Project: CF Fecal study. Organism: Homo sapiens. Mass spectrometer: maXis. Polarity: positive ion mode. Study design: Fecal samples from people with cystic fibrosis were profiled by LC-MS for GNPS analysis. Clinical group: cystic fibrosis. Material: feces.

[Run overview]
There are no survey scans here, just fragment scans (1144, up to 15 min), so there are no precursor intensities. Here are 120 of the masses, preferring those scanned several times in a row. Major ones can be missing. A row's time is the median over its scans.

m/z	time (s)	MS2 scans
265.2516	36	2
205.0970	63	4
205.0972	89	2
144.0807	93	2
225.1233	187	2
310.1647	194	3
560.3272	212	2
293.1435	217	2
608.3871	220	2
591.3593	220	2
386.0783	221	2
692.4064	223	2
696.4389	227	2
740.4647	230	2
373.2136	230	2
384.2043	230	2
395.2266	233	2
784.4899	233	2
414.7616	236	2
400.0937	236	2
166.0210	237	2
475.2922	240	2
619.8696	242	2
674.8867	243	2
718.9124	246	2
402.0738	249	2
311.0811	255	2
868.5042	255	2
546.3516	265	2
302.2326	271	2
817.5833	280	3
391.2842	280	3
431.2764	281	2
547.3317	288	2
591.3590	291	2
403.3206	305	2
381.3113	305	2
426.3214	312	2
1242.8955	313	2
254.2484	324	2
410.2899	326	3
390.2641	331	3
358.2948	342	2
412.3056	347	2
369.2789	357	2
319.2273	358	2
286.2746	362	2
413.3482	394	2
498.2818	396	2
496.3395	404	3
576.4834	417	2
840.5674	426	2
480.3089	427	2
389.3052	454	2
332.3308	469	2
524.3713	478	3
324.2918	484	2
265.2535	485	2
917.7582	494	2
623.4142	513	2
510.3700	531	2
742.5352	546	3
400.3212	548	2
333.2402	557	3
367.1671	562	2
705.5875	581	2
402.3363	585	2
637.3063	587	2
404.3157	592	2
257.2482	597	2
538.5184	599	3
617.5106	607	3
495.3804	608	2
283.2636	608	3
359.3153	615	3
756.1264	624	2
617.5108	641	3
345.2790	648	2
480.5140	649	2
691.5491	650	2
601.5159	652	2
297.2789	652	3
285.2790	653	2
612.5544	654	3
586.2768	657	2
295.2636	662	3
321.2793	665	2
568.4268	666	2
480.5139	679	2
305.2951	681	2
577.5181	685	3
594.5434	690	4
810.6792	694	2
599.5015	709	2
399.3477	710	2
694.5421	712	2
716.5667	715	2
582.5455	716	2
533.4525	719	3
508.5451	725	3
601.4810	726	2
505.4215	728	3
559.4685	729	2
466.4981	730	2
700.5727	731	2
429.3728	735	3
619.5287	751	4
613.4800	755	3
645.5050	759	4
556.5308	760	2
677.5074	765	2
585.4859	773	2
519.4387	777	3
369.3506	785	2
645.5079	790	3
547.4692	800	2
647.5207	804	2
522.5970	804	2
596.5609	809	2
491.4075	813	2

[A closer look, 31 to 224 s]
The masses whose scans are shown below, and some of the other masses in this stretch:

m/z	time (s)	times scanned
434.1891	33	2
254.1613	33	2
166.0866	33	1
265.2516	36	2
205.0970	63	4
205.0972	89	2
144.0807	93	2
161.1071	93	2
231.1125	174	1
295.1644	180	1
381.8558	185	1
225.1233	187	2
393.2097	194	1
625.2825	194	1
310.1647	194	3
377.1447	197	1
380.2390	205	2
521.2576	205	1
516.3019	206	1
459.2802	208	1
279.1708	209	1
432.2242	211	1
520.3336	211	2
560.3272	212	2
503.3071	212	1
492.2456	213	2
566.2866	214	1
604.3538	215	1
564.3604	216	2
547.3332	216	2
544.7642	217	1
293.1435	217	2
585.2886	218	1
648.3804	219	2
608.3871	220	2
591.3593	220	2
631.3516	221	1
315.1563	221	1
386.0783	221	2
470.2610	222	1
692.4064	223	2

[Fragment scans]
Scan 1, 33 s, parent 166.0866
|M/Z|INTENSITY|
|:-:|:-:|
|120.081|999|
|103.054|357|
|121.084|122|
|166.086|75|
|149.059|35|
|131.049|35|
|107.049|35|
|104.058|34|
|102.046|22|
Composition C9H12NO2+; not identified further. (p = 1.00). Likely class: Carboxylic acids and derivatives.
Peak assignments:
- 166.086 C9H12NO2+ (precursor)
- 120.081 C8H10N+ (CH2O2 lost)
- 103.054 C8H7+ (CH5NO2 lost)

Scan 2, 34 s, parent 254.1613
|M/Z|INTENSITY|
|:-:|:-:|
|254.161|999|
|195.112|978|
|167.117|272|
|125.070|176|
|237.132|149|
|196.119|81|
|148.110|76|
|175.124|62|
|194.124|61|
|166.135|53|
Tentatively Verpacamide A, NC(N)=NCCCC1NC(=O)C2CCCN2C1=O or a related isomer (C11H19N5O2, [M+H]+). (p = 0.58).
Peak assignments:
- 254.161 C11H20N5O2+ (precursor)
- 196.119 C8H14N5O+ (C3H6O lost)
- 195.112 C10H15N2O2+ (CH5N3 lost)
- 167.117 C9H15N2O+ (C2H5N3O lost)
- 125.070 C6H9N2O+

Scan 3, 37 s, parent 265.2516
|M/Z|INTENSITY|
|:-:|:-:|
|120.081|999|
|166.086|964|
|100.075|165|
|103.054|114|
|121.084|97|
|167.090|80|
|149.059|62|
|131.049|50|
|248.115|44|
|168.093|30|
No formula scored well. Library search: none.

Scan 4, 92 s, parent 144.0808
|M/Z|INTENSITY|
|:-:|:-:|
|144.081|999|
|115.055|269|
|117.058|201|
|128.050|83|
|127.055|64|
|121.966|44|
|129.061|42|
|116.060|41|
Composition C10H10N+; not identified further. (p = 1.00).
Peak assignments:
- 144.081 C10H10N+ (precursor)
- 128.050 C9H6N+ (CH4 lost)
- 127.055 C10H7+ (NH3 lost)
- 117.058 C8H7N+•
- 115.055 C9H7+ (CH3N lost)

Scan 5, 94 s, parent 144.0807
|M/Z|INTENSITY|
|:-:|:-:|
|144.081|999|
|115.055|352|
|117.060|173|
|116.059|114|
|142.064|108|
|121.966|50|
Composition C10H10N+; not identified further.

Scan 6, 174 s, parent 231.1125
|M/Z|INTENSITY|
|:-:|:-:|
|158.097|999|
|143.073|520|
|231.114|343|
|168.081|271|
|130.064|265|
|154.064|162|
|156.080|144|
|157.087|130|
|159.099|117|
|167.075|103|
Tetrahydroharman-3-carboxylic acid, C13H14N2O2, [M+H]+, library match (level 2). SMILES CC1NC(C(=O)O)Cc2c1[nH]c1ccccc21.
Peak assignments:
- 231.114 C13H15N2O2+ (precursor)
- 168.081 C12H10N+ (CH5NO2 lost)
- 158.097 C11H12N+ (C2H3NO2 lost)
- 156.080 C11H10N+ (C2H5NO2 lost)
- 143.073 C10H9N+•
- 130.064 C9H8N+ indolylmethyl (quinolinium)

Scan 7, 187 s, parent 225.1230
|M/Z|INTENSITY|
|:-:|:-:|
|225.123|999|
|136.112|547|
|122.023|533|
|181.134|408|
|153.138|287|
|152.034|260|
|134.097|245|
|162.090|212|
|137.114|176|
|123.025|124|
Ion C11H17N2O3+, likely [M+H]+ of C11H16N2O3; structure open. (p = 0.87).
Possible structures for C11H16N2O3 [M+H]+ (probability):
- NCCCCCn1c(C=O)ccc1C(=O)O (in silico): 0.12
- not listed: 0.88
Peak assignments:
- 225.123 C11H17N2O3+ (precursor)
- 181.134 C10H17N2O+ (CO2 lost)
- 153.138 C9H17N2+ (C2O3 lost)
- 152.034 C7H6NO3+ (C4H11N lost)
- 136.112 C9H14N+ (C2H3NO3 lost)
- 134.097 C9H12N+ (C2H5NO3 lost)
- 122.023 C6H4NO2+

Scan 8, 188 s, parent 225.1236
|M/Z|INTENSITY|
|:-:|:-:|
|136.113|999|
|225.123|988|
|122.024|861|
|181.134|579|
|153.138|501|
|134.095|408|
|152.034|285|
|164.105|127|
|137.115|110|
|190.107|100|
Ion C11H17N2O3+, likely [M+H]+ of C11H16N2O3; structure open. (p = 0.90).
Possible structures for C11H16N2O3 [M+H]+ (probability):
- NCCCCCn1c(C=O)ccc1C(=O)O (in silico): 0.12
- not listed: 0.88
Peak assignments:
- 225.123 C11H17N2O3+ (precursor)
- 181.134 C10H17N2O+ (CO2 lost)
- 153.138 C9H17N2+ (C2O3 lost)
- 152.034 C7H6NO3+ (C4H11N lost)
- 136.113 C9H14N+ (C2H3NO3 lost)
- 134.095 C9H12N+ (C2H5NO3 lost)
- 122.024 C6H4NO2+

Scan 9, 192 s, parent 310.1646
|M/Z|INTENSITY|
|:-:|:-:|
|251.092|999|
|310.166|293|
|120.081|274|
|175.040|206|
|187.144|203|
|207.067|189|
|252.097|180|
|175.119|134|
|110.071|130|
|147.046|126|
Composition C16H24NO5+; not identified further.

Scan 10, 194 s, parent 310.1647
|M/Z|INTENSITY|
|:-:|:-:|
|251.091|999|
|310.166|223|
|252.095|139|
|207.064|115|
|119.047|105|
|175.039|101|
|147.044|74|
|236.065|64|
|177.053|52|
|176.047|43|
Composition C16H24NO5+; not identified further. (p = 0.96). Likely class: Cinnamic acids and derivatives. This scan alone may not settle the call.
Peak assignments:
- 310.166 C16H24NO5+ (precursor)
- 251.091 C13H15O5+ (C3H9N lost)
- 207.064 C11H11O4+
- 147.044 C9H7O2+

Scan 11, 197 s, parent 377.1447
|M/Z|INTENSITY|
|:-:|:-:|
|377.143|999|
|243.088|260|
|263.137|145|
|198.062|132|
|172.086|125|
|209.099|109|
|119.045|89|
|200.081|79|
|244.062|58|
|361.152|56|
Likely Riboflavin, Cc1cc2nc3c(=O)[nH]c(=O)nc-3n(CC(O)C(O)C(O)CO)c2cc1C (C17H20N4O6, [M+H]+). (p = 0.80). Likely class: Pteridines and derivatives.
Possible structures for C17H20N4O6 [M+H]+ (probability):
- Riboflavin, Cc1cc2nc3c(=O)[nH]c(=O)nc-3n(CC(O)C(O)C(O)CO)c2cc1C: 0.80
- Cc1cc2nc3[nH]c(=O)n(CC(O)C(O)C(O)CO)c(=O)c3nc2cc1C: 0.05
- Cc1cc2nc(-c3nnco3)c(=O)n(CC(O)C(O)C(O)CO)c2cc1C: 0.04
- not listed: 0.11
Peak assignments:
- 377.143 C17H21N4O6+ (precursor)
- 263.137 C14H19N2O3+
- 244.062 C13H10NO4+
- 200.081 C11H10N3O+
- 172.086 C10H10N3+
- 119.045 C3H7N2O3+

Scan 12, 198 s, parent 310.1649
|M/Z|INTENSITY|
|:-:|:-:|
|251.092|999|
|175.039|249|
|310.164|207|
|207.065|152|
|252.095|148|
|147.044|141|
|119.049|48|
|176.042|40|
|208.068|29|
Sinapine, C16H24NO5, [M]+, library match (level 2). SMILES COc1cc(C=CC(=O)OCC[N+](C)(C)C)cc(OC)c1O.
Peak assignments:
- 310.164 C16H24NO5+ (precursor)
- 251.092 C13H15O5+ (piece *CCOC(=O)C=Cc1cc(OC)c(O)c(OC)c1)
- 207.065 C11H11O4+ (piece *C(=O)C=Cc1cc(OC)c(O)c(OC)c1)
- 147.044 C9H7O2+ coumaroyl acylium
- 119.049 C8H7O+

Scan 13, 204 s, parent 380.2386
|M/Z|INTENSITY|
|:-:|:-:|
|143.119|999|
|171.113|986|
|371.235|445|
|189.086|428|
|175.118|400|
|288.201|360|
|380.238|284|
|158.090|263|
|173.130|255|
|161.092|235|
Small ions: 143.119 C7H15N2O+. No formula scored well. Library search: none.

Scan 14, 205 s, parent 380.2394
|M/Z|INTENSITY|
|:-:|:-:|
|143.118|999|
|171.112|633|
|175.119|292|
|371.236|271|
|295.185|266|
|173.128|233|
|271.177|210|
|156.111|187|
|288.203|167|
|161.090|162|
No formula scored well. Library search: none.

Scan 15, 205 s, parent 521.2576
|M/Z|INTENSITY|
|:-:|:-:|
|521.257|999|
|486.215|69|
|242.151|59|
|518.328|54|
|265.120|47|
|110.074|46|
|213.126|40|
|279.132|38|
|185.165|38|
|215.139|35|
Best ion formula, uncertain: C22H42NaO12+. This ion alone may not settle the call.

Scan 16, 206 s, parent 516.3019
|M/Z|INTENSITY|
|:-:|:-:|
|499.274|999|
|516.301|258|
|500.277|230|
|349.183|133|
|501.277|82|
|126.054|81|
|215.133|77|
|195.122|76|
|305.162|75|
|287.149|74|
Neutral losses: NH3 to 499.274. No formula scored well. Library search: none.

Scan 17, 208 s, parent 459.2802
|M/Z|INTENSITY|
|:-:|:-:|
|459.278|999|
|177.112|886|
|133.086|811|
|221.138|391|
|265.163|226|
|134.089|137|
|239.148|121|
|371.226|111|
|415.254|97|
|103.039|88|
[M+H]+ of C20H42O11. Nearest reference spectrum decaethylene glycol, OCCOCCOCCOCCOCCOCCOCCOCCOCCOCCO; the fit is partial, so an isomer is as likely. Compound class: Organic oxygen compounds / Organooxygen compounds.
Peak assignments:
- 459.278 C20H43O11+ (precursor)
- 415.254 C18H39O10+ (C2H4O lost)
- 371.226 C16H35O9+ (C4H8O2 lost)
- 265.163 C12H25O6+
- 239.148 C10H23O6+
- 221.138 C10H21O5+
- 177.112 C8H17O4+
- 133.086 C6H13O3+

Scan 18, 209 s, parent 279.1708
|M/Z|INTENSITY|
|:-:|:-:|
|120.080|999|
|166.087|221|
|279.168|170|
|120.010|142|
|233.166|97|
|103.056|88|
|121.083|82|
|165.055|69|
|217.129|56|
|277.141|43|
Tentatively 2-[[(2S)-2-amino-3-phenylpropanoyl]amino]hexanoic acid, CCCCC(NC(=O)C(N)Cc1ccccc1)C(=O)O or a related isomer (C15H22N2O3, [M+H]+). (p = 0.52).
Peak assignments:
- 279.168 C15H23N2O3+ (precursor)
- 233.166 C14H21N2O+ (CH2O2 lost)
- 166.087 C9H12NO2+
- 165.055 C9H9O3+
- 120.080 C8H10N+

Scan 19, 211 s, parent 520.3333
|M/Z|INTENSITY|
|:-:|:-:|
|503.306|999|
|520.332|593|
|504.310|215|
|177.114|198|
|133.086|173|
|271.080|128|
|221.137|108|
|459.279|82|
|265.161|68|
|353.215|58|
Likely undecaethylene glycol, OCCOCCOCCOCCOCCOCCOCCOCCOCCOCCOCCO (C22H46O12, [M+NH4]+). (p = 0.82). Likely class: Organooxygen compounds.
Possible structures for C22H46O12 [M+NH4]+ (probability):
- undecaethylene glycol, OCCOCCOCCOCCOCCOCCOCCOCCOCCOCCOCCO: 0.82
- not listed: 0.18
Peak assignments:
- 520.332 C22H50NO12+ (precursor)
- 503.306 C22H47O12+ (NH3 lost)
- 459.279 C20H43O11+ (piece *OCCOCCOCCOCCOCCOCCOCCOCCOCCOCCO)
- 271.080 C12H15O7+
- 221.137 C10H21O5+ (piece *CCOCCOCCOCCOCCO)
- 177.114 C11H15NO+•
- 133.086 C6H13O3+ (piece *CCOCCOCCO)

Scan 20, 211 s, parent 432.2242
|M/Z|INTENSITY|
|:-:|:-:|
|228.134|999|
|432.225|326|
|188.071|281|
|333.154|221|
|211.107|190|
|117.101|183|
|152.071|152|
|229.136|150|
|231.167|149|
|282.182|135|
[M+H]+ of C21H29N5O5; probably CC(C)C(N)C(=O)NC(CCC(N)=O)C(=O)NC(Cc1c[nH]c2ccccc12)C(=O)O or a near isomer. (p = 0.71). Likely class: Polypeptides.
Peak assignments:
- 432.225 C21H30N5O5+ (precursor)
- 333.154 C16H21N4O4+ (C5H9NO lost)
- 282.182 C14H24N3O3+
- 228.134 C10H18N3O3+
- 211.107 C10H15N2O3+
- 188.071 C11H10NO2+
- 152.071 C8H10NO2+

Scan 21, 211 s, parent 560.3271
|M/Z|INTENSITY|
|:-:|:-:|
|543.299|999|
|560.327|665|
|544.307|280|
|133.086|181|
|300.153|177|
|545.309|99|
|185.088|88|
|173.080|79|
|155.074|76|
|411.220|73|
Best ion formula, uncertain: C24H50NO13+. (p = 0.66).
Possible structures for C24H46O13 [M+NH4]+ (probability):
- OCCOCCOCCOCCOCCOC1COC2C(OCCOCCOCCOCCO)COC12 (in silico): 0.09
- OCCOCCOCCOCCOCCOC=COC=COCCOCCOCCOCCOCCO (in silico): 0.04
- O=C(O)CCCCC(=O)OCCOCCOCCOCCOCCOCCOCCOCCOCCO: 0.03
- not listed: 0.84
Peak assignments:
- 560.327 C24H50NO13+ (precursor)
- 543.299 C24H47O13+ (NH3 lost)
- 411.220 C18H35O10+
- 300.153 C22H20O+•
- 173.080 C8H13O4+
- 133.086 C6H13O3+

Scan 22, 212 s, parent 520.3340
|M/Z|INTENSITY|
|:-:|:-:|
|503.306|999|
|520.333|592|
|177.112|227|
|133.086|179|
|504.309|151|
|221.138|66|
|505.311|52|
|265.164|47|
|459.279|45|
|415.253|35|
Likely undecaethylene glycol, OCCOCCOCCOCCOCCOCCOCCOCCOCCOCCOCCO (C22H46O12, [M+NH4]+). (p = 0.84).
Possible structures for C22H46O12 [M+NH4]+ (probability):
- undecaethylene glycol, OCCOCCOCCOCCOCCOCCOCCOCCOCCOCCOCCO: 0.84
- not listed: 0.16
Peak assignments:
- 520.333 C22H50NO12+ (precursor)
- 503.306 C22H47O12+ (NH3 lost)
- 459.279 C20H43O11+ (piece *OCCOCCOCCOCCOCCOCCOCCOCCOCCOCCO)
- 265.164 C12H25O6+ (piece *CCOCCOCCOCCOCCOCCO)
- 221.138 C10H21O5+ (piece *CCOCCOCCOCCOCCO)
- 177.112 C8H17O4+ (piece *CCOCCOCCOCCO)
- 133.086 C6H13O3+ (piece *CCOCCOCCO)

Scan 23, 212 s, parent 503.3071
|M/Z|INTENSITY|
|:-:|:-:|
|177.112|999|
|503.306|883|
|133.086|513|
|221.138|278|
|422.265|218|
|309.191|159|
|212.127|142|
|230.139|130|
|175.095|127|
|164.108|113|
Appears at about the same time as scan 19, and together they fit one molecule, C22H46O12, as [M+NH4]+ there and [M+H]+ here. Likely undecaethylene glycol, OCCOCCOCCOCCOCCOCCOCCOCCOCCOCCOCCO (C22H46O12, [M+H]+). (p = 0.85). Likely class: Organooxygen compounds.
Possible structures for C22H46O12 [M+H]+ (probability):
- undecaethylene glycol, OCCOCCOCCOCCOCCOCCOCCOCCOCCOCCOCCO: 0.85
- not listed: 0.15
Peak assignments:
- 503.306 C22H47O12+ (precursor)
- 309.191 C14H29O7+ (piece *CCOCCOCCOCCOCCOCCOCCO)
- 221.138 C10H21O5+ (piece *CCOCCOCCOCCOCCO)
- 177.112 C8H17O4+ (piece *CCOCCOCCOCCO)
- 133.086 C6H13O3+ (piece *CCOCCOCCO)

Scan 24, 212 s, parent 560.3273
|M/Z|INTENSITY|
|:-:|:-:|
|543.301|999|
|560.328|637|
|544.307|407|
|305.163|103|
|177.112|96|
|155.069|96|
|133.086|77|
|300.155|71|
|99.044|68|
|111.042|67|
Best ion formula, uncertain: C24H50NO13+. (p = 0.66).
Possible structures for C24H46O13 [M+NH4]+ (probability):
- OCCOCCOCCOCCOCCOC1COC2C(OCCOCCOCCOCCO)COC12 (in silico): 0.09
- OCCOCCOCCOCCOCCOC=COC=COCCOCCOCCOCCOCCO (in silico): 0.04
- O=C(O)CCCCC(=O)OCCOCCOCCOCCOCCOCCOCCOCCOCCO: 0.03
- not listed: 0.84
Peak assignments:
- 560.328 C24H50NO13+ (precursor)
- 543.301 C24H47O13+ (NH3 lost)
- 305.163 C17H23NO4+•
- 177.112 C8H17O4+
- 155.069 C8H11O3+
- 133.086 C6H13O3+
- 99.044 C5H7O2+

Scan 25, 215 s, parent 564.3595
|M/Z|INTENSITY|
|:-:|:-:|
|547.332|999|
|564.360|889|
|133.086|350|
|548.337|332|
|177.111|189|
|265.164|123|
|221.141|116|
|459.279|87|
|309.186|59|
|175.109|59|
Likely dodecaethylene glycol, OCCOCCOCCOCCOCCOCCOCCOCCOCCOCCOCCOCCO (C24H50O13, [M+NH4]+). (p = 0.79). Likely class: Organooxygen compounds.
Possible structures for C24H50O13 [M+NH4]+ (probability):
- dodecaethylene glycol, OCCOCCOCCOCCOCCOCCOCCOCCOCCOCCOCCOCCO: 0.79
- not listed: 0.21
Peak assignments:
- 564.360 C24H54NO13+ (precursor)
- 547.332 C24H51O13+ (NH3 lost)
- 459.279 C20H43O11+ (piece *OCCOCCOCCOCCOCCOCCOCCOCCOCCOCCO)
- 309.186 C21H25O2+
- 265.164 C12H25O6+ (piece *CCOCCOCCOCCOCCOCCO)
- 221.141 C13H19NO2+•
- 133.086 C6H13O3+ (piece *CCOCCOCCO)

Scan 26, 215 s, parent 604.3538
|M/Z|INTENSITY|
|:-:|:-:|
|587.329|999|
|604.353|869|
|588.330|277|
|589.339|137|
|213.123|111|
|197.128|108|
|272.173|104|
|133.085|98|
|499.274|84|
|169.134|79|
Best ion formula, uncertain: C26H54NO14+. (p = 0.54).
Possible structures for C26H50O14 [M+NH4]+ (probability):
- OCCOCCOCCOCCOCCOC1COC2C(OCCOCCOCCOCCOCCO)COC12 (in silico): 0.08
- O=C(CCCCC(=O)OCCOCCOCCOCCOCCO)OCCOCCOCCOCCOCCO (in silico): 0.03
- not listed: 0.89
Peak assignments:
- 604.353 C26H54NO14+ (precursor)
- 587.329 C26H51O14+ (NH3 lost)
- 499.274 C22H43O12+
- 133.085 C6H13O3+

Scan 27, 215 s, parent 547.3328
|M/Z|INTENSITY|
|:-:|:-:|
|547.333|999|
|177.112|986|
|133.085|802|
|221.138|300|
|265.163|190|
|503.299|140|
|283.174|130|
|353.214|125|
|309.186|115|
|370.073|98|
Appears at about the same time as scan 25, and together they fit one molecule, C24H50O13, as [M+NH4]+ there and [M+H]+ here. Likely dodecaethylene glycol, OCCOCCOCCOCCOCCOCCOCCOCCOCCOCCOCCOCCO (C24H50O13, [M+H]+). (p = 0.78). Likely class: Organooxygen compounds.
Possible structures for C24H50O13 [M+H]+ (probability):
- dodecaethylene glycol, OCCOCCOCCOCCOCCOCCOCCOCCOCCOCCOCCOCCO: 0.78
- OCCOCCOCCOCCOCCOCCCCOCCOCCOCCOCCOCCOO: 0.12
- not listed: 0.10
Peak assignments:
- 547.333 C24H51O13+ (precursor)
- 353.214 C16H33O8+ (piece *CCOCCOCCOCCOCCOCCOCCOCCO)
- 283.174 C12H27O7+ (piece *OCCOCCOCCOCCOCCOCCO)
- 265.163 C12H25O6+ (piece *CCOCCOCCOCCOCCOCCO)
- 221.138 C10H21O5+ (piece *CCOCCOCCOCCOCCO)
- 177.112 C8H17O4+ (piece *CCOCCOCCOCCO)
- 133.085 C6H13O3+ (piece *CCOCCOCCO)

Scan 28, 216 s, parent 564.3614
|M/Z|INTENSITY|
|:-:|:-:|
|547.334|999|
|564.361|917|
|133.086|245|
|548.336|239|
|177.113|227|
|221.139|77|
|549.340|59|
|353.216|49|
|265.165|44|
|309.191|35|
Likely dodecaethylene glycol, OCCOCCOCCOCCOCCOCCOCCOCCOCCOCCOCCOCCO (C24H50O13, [M+NH4]+). (p = 0.81). Likely class: Organooxygen compounds.
Possible structures for C24H50O13 [M+NH4]+ (probability):
- dodecaethylene glycol, OCCOCCOCCOCCOCCOCCOCCOCCOCCOCCOCCOCCO: 0.81
- not listed: 0.19
Peak assignments:
- 564.361 C24H54NO13+ (precursor)
- 547.334 C24H51O13+ (NH3 lost)
- 265.165 C12H25O6+ (piece *CCOCCOCCOCCOCCOCCO)
- 221.139 C10H21O5+ (piece *CCOCCOCCOCCOCCO)
- 177.113 C8H17O4+ (piece *CCOCCOCCOCCO)
- 133.086 C6H13O3+ (piece *CCOCCOCCO)

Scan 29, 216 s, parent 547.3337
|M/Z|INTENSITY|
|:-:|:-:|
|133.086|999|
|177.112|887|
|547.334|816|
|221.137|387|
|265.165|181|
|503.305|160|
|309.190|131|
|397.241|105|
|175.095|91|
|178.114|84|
Elutes with scan 25, and the two masses fit one molecule, C24H50O13, as [M+NH4]+ there and [M+H]+ here. So this ion is probably C24H51O13+.
Peak assignments:
- 503.305 C22H47O12+ (C2H4O lost)
- 397.241 C18H37O9+
- 309.190 C14H29O7+
- 265.165 C12H25O6+
- 221.137 C10H21O5+
- 177.112 C8H17O4+
- 133.086 C6H13O3+

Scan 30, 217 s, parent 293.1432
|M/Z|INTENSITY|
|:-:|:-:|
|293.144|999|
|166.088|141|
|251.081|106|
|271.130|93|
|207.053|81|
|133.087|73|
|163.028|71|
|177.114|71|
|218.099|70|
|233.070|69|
Small ions: 133.087 C6H13O3+. Possible markers: 133.087 (polyethylene glycol unit). No formula scored well. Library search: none.

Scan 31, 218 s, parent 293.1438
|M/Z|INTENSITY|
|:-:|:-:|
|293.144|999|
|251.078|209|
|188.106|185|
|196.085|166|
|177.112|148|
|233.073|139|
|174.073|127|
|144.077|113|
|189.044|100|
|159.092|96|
No formula scored well. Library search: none.

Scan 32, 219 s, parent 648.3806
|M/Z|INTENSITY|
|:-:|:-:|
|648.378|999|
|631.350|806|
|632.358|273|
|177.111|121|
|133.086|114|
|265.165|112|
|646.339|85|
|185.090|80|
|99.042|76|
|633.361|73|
Ion C28H58NO15+, likely [M+NH4]+ of C28H54O15; structure open. This scan alone may not settle the call. (p = 0.87).
Possible structures for C28H54O15 [M+NH4]+ (probability):
- OCCOCCOCCOCCOCCOCCOC1COC2C(OCCOCCOCCOCCOCCO)COC12 (in silico): 0.07
- O=C(O)CCCCC(=O)OCCOCCOCCOCCOCCOCCOCCOCCOCCOCCOCCO: 0.04
- not listed: 0.89
Peak assignments:
- 648.378 C28H58NO15+ (precursor)
- 631.350 C28H55O15+ (NH3 lost)
- 265.165 C12H25O6+
- 177.111 C8H17O4+
- 133.086 C6H13O3+

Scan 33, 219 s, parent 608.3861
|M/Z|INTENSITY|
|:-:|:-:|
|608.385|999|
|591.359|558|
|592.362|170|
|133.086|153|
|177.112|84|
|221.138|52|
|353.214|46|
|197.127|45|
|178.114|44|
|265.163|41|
Likely HO-PEG13-OH, OCCOCCOCCOCCOCCOCCOCCOCCOCCOCCOCCOCCOCCO (C26H54O14, [M+NH4]+). (p = 0.72).
Possible structures for C26H54O14 [M+NH4]+ (probability):
- HO-PEG13-OH, OCCOCCOCCOCCOCCOCCOCCOCCOCCOCCOCCOCCOCCO: 0.72
- not listed: 0.28
Peak assignments:
- 608.385 C26H58NO14+ (precursor)
- 591.359 C26H55O14+ (NH3 lost)
- 265.163 C12H25O6+ (piece *CCOCCOCCOCCOCCOCCO)
- 221.138 C10H21O5+ (piece *CCOCCOCCOCCOCCO)
- 177.112 C8H17O4+ (piece *CCOCCOCCOCCO)
- 133.086 C6H13O3+ (piece *CCOCCOCCO)

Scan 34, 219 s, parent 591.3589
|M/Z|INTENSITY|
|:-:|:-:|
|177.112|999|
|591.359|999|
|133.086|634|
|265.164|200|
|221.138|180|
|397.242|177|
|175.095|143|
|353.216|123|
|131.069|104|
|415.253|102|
Comes out with scan 33, and the two masses fit one molecule, C26H54O14, as [M+NH4]+ there and [M+H]+ here. The ion is then C26H55O14+.
Peak assignments:
- 591.359 C26H55O14+ (precursor)
- 415.253 C18H39O10+
- 397.242 C18H37O9+
- 353.216 C16H33O8+
- 265.164 C12H25O6+
- 221.138 C10H21O5+
- 177.112 C8H17O4+
- 133.086 C6H13O3+
- 131.069 C6H11O3+

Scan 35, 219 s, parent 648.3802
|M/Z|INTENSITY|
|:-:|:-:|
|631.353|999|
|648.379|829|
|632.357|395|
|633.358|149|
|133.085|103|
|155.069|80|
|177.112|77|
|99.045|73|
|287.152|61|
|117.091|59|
Ion C28H58NO15+, likely [M+NH4]+ of C28H54O15; structure open. This scan alone may not settle the call. (p = 0.88).
Possible structures for C28H54O15 [M+NH4]+ (probability):
- OCCOCCOCCOCCOCCOCCOC1COC2C(OCCOCCOCCOCCOCCO)COC12 (in silico): 0.07
- O=C(O)CCCCC(=O)OCCOCCOCCOCCOCCOCCOCCOCCOCCOCCOCCO: 0.04
- not listed: 0.89
Peak assignments:
- 648.379 C28H58NO15+ (precursor)
- 631.353 C28H55O15+ (NH3 lost)
- 177.112 C8H17O4+
- 155.069 C8H11O3+
- 133.085 C6H13O3+
- 117.091 C6H13O2+
- 99.045 C5H7O2+

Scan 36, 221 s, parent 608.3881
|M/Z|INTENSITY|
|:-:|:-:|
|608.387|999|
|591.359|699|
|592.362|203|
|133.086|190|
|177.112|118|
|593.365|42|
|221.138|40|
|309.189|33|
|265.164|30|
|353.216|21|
Likely HO-PEG13-OH, OCCOCCOCCOCCOCCOCCOCCOCCOCCOCCOCCOCCOCCO (C26H54O14, [M+NH4]+). (p = 0.75).
Possible structures for C26H54O14 [M+NH4]+ (probability):
- HO-PEG13-OH, OCCOCCOCCOCCOCCOCCOCCOCCOCCOCCOCCOCCOCCO: 0.75
- not listed: 0.25
Peak assignments:
- 608.387 C26H58NO14+ (precursor)
- 591.359 C26H55O14+ (NH3 lost)
- 309.189 C14H29O7+ (piece *CCOCCOCCOCCOCCOCCOCCO)
- 265.164 C12H25O6+ (piece *CCOCCOCCOCCOCCOCCO)
- 221.138 C10H21O5+ (piece *CCOCCOCCOCCOCCO)
- 177.112 C8H17O4+ (piece *CCOCCOCCOCCO)
- 133.086 C6H13O3+ (piece *CCOCCOCCO)

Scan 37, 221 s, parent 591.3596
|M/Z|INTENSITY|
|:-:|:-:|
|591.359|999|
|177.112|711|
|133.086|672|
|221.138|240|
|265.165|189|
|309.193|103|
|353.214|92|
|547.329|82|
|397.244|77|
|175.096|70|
Elutes with scan 33, and together they fit one molecule, C26H54O14, as [M+NH4]+ there and [M+H]+ here. The ion is then C26H55O14+.
Peak assignments:
- 591.359 C26H55O14+ (precursor)
- 547.329 C24H51O13+ (C2H4O lost)
- 397.244 C18H37O9+
- 309.193 C14H29O7+
- 265.165 C12H25O6+
- 221.138 C10H21O5+
- 177.112 C8H17O4+
- 175.096 C8H15O4+
- 133.086 C6H13O3+

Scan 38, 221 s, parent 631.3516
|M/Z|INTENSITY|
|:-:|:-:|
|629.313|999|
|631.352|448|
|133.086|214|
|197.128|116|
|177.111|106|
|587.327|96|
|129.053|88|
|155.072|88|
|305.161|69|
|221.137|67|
Comes out with scan 32, and the two masses fit one molecule, C28H54O15, as [M+NH4]+ there and [M+H]+ here. That would make the ion C28H55O15+.

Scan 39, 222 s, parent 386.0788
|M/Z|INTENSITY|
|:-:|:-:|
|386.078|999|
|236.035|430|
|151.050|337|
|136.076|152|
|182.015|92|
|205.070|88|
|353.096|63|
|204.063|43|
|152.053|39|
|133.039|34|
Ion C16H15F3N3O3S+, likely [M+H]+ of C16H14F3N3O3S; structure open. (p = 0.98). Likely class: Benzimidazoles.
Possible structures for C16H14F3N3O3S [M+H]+ (probability):
- Cc1c(OCC(F)(F)F)ccnc1CS(=O)c1nc2ccc(O)cc2[nH]1: 0.15
- Cc1c(OCC(F)(F)F)ccnc1CSc1nc2c(O)cc(O)cc2[nH]1 (in silico): 0.08
- not listed: 0.77
Peak assignments:
- 386.078 C16H15F3N3O3S+ (precursor)
- 353.096 C16H14F3N3O3+•
- 151.050 C7H7N2O2+
- 133.039 C7H5N2O+

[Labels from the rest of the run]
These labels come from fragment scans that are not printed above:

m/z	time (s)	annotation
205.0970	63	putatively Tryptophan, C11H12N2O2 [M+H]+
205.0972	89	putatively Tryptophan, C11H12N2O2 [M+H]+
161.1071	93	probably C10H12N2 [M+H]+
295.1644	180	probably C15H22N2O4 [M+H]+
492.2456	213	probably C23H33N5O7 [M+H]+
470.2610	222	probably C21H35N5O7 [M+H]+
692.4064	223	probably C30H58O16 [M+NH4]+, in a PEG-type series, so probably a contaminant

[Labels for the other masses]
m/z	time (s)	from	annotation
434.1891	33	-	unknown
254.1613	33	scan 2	tentatively Verpacamide A or an isomer, C11H19N5O2 [M+H]+
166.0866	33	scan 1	C9H12NO2+
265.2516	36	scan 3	unknown
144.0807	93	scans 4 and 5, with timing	probably [M+H-NH3]+ of the molecule that gives 161.1071 (C10H12N2)
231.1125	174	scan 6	putatively Tetrahydroharman-3-carboxylic acid, C13H14N2O2 [M+H]+
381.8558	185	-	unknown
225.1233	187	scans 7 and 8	probably C11H16N2O3 [M+H]+
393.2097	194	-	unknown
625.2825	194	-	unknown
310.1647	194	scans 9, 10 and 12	putatively Sinapine, C16H24NO5 [M]+
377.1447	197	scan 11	likely Riboflavin, C17H20N4O6 [M+H]+
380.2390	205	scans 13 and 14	unknown
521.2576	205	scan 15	tentatively C22H42NaO12+
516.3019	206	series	probably a PEG-type polymer or detergent, one of a series with steps of C2H4O
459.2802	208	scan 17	tentatively decaethylene glycol or an isomer, C20H42O11 [M+H]+, usually a lab contaminant
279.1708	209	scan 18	tentatively 2-[[(2S)-2-amino-3-phenylpropanoyl]amino]hexanoic acid or an isomer, C15H22N2O3 [M+H]+
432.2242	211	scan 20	likely CC(C)C(N)C(=O)NC(CCC(N)=O)C(=O)NC(Cc1c[nH]c2ccccc12)C(=O)O or an isomer, C21H29N5O5 [M+H]+
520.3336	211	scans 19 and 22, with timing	probably [M+NH4]+ of the molecule that gives 503.3071 (likely undecaethylene glycol), usually a lab contaminant
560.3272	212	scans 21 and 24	tentatively C24H50NO13+, in a PEG-type series, so probably a contaminant
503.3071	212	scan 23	likely undecaethylene glycol, C22H46O12 [M+H]+, usually a lab contaminant
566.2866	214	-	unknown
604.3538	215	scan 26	tentatively C26H54NO14+, in a PEG-type series, so probably a contaminant
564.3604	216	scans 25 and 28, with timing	probably [M+NH4]+ of the molecule that gives 547.3332 (likely dodecaethylene glycol), usually a lab contaminant
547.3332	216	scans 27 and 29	likely dodecaethylene glycol, C24H50O13 [M+H]+, usually a lab contaminant
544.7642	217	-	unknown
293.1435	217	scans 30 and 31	unknown
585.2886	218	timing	probably [M+K]+ of the molecule that gives 547.3332 (likely dodecaethylene glycol), usually a lab contaminant
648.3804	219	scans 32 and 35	probably C28H54O15 [M+NH4]+, in a PEG-type series, so probably a contaminant
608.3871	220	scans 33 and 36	likely HO-PEG13-OH, C26H54O14 [M+NH4]+, usually a lab contaminant
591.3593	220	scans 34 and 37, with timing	probably [M+H]+ of the molecule that gives 608.3871 (likely HO-PEG13-OH), usually a lab contaminant
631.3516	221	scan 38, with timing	probably [M+H]+ of the molecule that gives 648.3804 (C28H54O15), in a PEG-type series, so probably a contaminant
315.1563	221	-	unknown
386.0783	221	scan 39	probably C16H14F3N3O3S [M+H]+

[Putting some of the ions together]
- At 93 s, 2 masses probably come from one molecule, C10H12N2: 161.1071 [M+H]+ and 144.0807 [M+H-NH3]+.
- At 212 s, 2 masses probably come from one molecule, likely undecaethylene glycol (C22H46O12), usually a lab contaminant: 503.3071 [M+H]+ and 520.3336 [M+NH4]+.
- At 216 s, 3 masses probably come from one molecule, likely dodecaethylene glycol (C24H50O13), usually a lab contaminant: 547.3332 [M+H]+, 564.3604 [M+NH4]+ and 585.2886 [M+K]+.
- At 219 s, 2 masses probably come from one molecule, C28H54O15, in a PEG-type series, so probably a contaminant: 648.3804 [M+NH4]+ and 631.3516 [M+H]+.
- At 220 s, 2 masses probably come from one molecule, likely HO-PEG13-OH (C26H54O14), usually a lab contaminant: 608.3871 [M+NH4]+ and 591.3593 [M+H]+.